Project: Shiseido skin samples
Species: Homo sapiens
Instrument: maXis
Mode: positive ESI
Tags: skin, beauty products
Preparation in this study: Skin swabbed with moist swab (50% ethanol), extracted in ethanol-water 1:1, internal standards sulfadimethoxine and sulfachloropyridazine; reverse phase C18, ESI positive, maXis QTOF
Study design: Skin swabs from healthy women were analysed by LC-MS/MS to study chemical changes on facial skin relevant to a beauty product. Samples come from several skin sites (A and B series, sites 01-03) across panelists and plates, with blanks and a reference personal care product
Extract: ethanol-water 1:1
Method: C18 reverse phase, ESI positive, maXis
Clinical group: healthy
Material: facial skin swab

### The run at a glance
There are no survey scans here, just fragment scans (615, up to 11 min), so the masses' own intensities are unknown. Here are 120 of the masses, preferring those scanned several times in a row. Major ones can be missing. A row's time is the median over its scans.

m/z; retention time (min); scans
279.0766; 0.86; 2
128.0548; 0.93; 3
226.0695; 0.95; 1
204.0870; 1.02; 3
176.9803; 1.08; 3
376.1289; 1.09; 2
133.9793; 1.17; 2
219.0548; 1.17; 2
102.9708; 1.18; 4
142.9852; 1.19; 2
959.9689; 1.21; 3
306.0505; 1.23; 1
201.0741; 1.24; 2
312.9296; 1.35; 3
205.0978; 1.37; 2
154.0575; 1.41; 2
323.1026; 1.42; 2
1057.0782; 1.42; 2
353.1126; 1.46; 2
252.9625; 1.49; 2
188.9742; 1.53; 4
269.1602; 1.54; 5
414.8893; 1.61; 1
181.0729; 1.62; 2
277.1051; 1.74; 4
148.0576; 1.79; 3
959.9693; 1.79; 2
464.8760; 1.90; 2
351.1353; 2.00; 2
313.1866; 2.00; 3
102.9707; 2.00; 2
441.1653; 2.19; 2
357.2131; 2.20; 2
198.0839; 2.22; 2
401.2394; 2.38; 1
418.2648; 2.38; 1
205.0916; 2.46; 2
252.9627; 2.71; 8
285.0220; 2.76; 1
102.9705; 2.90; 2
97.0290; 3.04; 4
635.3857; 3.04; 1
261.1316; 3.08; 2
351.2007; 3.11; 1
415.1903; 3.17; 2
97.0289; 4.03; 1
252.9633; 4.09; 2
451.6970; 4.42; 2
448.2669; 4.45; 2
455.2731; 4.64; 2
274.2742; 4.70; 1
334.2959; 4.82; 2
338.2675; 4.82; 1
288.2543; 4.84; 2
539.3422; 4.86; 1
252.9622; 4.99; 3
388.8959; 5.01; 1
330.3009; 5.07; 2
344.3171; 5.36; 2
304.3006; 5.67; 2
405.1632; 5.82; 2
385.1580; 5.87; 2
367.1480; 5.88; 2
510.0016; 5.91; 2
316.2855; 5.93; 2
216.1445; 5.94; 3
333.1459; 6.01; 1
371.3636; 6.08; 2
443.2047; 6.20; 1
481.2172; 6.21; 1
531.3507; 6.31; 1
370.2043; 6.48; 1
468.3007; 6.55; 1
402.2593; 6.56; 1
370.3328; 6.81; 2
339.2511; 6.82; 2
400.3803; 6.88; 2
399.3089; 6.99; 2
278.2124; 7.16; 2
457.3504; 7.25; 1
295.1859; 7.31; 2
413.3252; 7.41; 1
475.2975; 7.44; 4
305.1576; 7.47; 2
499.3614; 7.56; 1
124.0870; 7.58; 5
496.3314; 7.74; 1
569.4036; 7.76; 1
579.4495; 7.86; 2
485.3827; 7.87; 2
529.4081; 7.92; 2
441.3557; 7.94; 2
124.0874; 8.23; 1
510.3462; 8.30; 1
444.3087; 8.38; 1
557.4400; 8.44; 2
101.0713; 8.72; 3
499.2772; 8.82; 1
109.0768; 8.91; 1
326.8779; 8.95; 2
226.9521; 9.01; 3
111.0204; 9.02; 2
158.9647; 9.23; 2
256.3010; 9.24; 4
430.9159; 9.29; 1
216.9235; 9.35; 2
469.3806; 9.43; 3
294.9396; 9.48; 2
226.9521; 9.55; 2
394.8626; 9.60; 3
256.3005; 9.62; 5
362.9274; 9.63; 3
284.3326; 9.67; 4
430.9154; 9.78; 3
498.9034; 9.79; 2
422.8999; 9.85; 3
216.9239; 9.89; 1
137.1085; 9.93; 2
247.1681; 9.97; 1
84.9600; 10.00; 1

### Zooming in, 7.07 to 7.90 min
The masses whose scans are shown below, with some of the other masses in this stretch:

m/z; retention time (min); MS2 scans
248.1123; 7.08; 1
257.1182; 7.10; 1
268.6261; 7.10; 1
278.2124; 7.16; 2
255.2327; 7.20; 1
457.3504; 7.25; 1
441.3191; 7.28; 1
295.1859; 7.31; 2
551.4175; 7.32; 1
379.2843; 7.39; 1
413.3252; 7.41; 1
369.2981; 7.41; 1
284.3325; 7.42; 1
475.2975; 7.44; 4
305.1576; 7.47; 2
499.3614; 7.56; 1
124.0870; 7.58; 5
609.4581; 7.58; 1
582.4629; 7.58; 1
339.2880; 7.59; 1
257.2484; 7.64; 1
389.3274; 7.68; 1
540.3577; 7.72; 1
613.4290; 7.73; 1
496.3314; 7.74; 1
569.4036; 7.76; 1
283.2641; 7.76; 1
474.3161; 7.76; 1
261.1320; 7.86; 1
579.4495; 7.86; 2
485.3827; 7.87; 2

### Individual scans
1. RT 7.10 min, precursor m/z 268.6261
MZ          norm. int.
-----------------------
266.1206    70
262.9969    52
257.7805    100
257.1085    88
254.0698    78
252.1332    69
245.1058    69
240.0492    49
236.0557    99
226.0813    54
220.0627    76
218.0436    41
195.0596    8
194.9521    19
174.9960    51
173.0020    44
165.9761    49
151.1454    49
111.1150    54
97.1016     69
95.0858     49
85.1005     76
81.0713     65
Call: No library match. No confident formula.

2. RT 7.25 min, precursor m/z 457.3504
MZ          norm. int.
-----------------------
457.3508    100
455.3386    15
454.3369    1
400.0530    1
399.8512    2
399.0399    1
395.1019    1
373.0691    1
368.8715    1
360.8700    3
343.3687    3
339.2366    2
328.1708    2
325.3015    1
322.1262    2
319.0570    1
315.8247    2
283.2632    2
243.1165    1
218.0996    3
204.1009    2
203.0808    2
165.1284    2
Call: Best ion formula, uncertain: C26H49O6+. This scan alone may not settle the call.

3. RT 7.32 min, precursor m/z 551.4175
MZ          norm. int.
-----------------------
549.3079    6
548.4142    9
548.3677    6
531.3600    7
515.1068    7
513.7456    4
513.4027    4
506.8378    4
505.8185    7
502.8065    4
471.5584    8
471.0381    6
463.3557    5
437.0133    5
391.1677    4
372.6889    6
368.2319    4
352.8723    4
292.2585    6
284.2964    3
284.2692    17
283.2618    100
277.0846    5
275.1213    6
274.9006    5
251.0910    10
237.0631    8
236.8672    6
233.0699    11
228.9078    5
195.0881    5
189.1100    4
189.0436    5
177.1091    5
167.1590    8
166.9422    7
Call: Ion C29H59O9+, likely [M+H]+ of C29H58O9; structure open. (p = 0.89). Likely class: Glycerolipids. This scan alone may not settle the call.
Chance of each structure for C29H58O9 [M+H]+:
  CCCCCCCCCCCCCCCC(=O)OCCOCC(COCCOCCOCCO)OCCO (in silico): 0.04
  CCCCCCCCCCCCCCCC(=O)OCCOCCOCC(O)COCCOCCOCCO (in silico): 0.04
  CCCCCCCCCCCCCCCC(=O)OCCOC(COCCO)COCCOCCOCCO (in silico): 0.03
  not listed: 0.89
Peaks:
  195.0881 = C7H15O6+
  237.0631 = C8H13O8+
  283.2618 = C18H35O2+

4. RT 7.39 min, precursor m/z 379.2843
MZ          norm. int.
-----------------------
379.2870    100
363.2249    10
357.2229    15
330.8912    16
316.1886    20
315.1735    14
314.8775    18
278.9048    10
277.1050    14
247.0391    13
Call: Composition C21H40NaO4+; not identified further. This ion alone may not settle the call. Some main peaks are unassigned, so the spectrum may be mixed.

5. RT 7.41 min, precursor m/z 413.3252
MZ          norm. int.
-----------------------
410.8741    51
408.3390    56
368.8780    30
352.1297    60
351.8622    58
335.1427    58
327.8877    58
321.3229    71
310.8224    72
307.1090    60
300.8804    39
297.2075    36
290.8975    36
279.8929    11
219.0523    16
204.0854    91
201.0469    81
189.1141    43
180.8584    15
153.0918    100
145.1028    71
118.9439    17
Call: Best ion formula, uncertain: C22H46NaO5+. This ion alone may not settle the call.

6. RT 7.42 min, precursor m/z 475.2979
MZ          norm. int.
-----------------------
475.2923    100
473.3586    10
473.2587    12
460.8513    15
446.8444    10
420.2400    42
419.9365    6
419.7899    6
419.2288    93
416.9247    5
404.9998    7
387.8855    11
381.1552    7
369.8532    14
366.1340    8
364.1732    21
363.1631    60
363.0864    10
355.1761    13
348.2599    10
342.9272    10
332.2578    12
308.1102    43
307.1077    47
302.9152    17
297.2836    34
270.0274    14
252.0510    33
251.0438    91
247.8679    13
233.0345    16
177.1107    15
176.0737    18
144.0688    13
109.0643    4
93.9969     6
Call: Composition C28H44O4P+; not identified further. This scan alone may not settle the call. Some main peaks are unassigned, so the spectrum may be mixed.

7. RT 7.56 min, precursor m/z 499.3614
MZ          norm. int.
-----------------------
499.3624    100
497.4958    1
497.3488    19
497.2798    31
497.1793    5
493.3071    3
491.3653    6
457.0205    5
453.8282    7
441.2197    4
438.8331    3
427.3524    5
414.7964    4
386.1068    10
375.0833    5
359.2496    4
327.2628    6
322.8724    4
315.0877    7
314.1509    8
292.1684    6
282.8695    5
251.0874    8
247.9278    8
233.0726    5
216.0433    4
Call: Best ion formula, uncertain: C26H52NaO7+. This ion alone may not settle the call.

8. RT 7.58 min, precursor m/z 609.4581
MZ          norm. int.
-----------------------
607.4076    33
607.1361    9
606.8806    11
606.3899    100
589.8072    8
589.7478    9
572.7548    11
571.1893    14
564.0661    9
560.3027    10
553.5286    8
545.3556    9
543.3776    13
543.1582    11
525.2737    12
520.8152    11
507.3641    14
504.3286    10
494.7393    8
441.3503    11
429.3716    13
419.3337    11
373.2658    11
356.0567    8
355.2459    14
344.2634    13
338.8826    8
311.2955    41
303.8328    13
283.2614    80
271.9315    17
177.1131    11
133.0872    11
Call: Best ion formula, uncertain: C32H65O10+. This scan alone may not settle the call. Some main peaks are unassigned, so the spectrum may be mixed.

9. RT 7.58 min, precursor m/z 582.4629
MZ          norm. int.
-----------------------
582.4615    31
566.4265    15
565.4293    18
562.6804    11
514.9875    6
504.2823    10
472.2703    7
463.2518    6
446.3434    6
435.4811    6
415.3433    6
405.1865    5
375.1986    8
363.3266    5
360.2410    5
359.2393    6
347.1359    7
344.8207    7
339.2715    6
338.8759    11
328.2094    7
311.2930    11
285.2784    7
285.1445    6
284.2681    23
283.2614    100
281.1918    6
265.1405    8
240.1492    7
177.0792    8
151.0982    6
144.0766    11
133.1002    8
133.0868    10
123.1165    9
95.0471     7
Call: Tentatively CCCCCCCCCCCCCCCC(=O)OCCOCCOCCOCCOCCOCCOCCO or a related isomer (C30H60O9, [M+NH4]+). (p = 0.68). Likely class: Fatty Acyls. This scan alone may not settle the call.
Peaks:
  123.1165 = C9H15+
  133.0868 = C6H13O3+
  133.1002 = C10H13+
  151.0982 = C6H15O4+
  265.1405 = C15H21O4+
  281.1918 = C20H25O+
  283.2614 = C18H35O2+
  285.2784 = C18H37O2+
  311.2930 = C20H39O2+
  565.4293 = C30H61O9+
  566.4265 = C29H60NO9+
  582.4615 = C30H64NO9+ (precursor)

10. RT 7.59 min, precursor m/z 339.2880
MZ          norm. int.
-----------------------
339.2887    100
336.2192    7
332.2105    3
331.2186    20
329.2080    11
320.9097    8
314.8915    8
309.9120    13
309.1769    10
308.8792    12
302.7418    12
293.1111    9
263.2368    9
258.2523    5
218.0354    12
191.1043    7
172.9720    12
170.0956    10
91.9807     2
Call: Best ion formula, uncertain: C19H40NaO3+. This ion alone may not settle the call.

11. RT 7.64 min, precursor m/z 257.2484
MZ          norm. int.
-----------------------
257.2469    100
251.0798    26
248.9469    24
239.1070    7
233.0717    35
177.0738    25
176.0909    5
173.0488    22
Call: Best ion formula, uncertain: C16H33O2+. This scan alone may not settle the call.

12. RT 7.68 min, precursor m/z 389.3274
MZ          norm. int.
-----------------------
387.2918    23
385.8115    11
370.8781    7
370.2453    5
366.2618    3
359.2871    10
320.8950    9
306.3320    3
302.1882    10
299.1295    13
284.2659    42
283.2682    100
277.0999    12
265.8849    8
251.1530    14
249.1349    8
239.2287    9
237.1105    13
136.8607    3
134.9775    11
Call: Best ion formula, uncertain: C22H45O5+. This scan alone may not settle the call. Some main peaks are unassigned, so the spectrum may be mixed.

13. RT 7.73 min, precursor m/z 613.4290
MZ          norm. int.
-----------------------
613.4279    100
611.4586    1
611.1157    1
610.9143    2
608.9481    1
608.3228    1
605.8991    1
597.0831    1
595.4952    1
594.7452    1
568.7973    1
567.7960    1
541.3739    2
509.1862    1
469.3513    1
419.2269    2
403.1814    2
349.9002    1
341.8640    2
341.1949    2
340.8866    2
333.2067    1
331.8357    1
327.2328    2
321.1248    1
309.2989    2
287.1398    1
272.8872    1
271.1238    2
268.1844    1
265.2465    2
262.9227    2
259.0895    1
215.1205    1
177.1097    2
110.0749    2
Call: Best ion formula, uncertain: C32H62NaO9+. This ion alone may not settle the call.

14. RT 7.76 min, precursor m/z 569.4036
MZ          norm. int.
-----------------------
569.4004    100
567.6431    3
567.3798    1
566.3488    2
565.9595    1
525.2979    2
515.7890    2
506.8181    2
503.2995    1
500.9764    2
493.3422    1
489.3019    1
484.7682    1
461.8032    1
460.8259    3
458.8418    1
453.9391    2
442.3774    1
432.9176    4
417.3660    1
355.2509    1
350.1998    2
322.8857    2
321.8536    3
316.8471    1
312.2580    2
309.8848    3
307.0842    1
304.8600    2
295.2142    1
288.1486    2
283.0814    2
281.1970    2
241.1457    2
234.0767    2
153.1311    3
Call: Composition C30H58NaO8+; not identified further. This ion alone may not settle the call.

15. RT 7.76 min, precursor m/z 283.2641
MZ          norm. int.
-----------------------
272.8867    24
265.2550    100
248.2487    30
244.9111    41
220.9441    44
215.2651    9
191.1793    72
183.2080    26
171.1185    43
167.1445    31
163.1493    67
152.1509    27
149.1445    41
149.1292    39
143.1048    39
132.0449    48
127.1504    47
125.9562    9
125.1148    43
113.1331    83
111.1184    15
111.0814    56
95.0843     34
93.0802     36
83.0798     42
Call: Ion C18H35O2+, likely [M+H]+ of C18H34O2; structure open. Some main peaks are unassigned, so the spectrum may be mixed.

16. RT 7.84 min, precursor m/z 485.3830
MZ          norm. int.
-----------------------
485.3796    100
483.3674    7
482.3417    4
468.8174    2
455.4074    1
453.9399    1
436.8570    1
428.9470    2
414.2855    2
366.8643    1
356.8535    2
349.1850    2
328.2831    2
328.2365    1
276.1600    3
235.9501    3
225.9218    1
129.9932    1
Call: Best ion formula, uncertain: C26H54NaO6+. This ion alone may not settle the call.

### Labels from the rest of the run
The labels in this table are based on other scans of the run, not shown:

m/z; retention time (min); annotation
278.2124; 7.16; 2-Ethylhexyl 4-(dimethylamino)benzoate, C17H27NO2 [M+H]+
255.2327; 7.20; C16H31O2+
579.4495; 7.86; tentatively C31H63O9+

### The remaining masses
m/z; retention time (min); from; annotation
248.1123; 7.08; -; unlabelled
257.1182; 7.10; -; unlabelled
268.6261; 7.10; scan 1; unlabelled
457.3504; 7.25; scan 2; tentatively C26H49O6+
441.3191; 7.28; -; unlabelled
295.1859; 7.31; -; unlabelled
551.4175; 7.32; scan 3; probably C29H58O9 [M+H]+
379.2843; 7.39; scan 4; probably C21H40NaO4+ (the spectrum may be mixed)
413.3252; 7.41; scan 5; tentatively C22H46NaO5+
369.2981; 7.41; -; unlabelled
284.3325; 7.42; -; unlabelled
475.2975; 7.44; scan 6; probably C28H44O4P+ (the spectrum may be mixed)
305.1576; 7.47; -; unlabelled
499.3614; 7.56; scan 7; tentatively C26H52NaO7+
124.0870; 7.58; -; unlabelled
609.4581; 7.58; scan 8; tentatively C32H65O10+ (the spectrum may be mixed)
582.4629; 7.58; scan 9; tentatively CCCCCCCCCCCCCCCC(=O)OCCOCCOCCOCCOCCOCCOCCO or an isomer, C30H60O9 [M+NH4]+, usually a lab contaminant
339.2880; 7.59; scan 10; tentatively C19H40NaO3+
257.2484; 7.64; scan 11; tentatively C16H33O2+
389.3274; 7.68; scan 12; tentatively C22H45O5+ (the spectrum may be mixed)
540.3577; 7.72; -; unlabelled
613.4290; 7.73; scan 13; tentatively C32H62NaO9+
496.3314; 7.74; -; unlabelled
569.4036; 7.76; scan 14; probably C30H58NaO8+
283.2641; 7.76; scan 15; probably C18H34O2 [M+H]+ (the spectrum may be mixed)
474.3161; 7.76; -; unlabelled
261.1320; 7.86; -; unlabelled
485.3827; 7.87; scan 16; tentatively C26H54NaO6+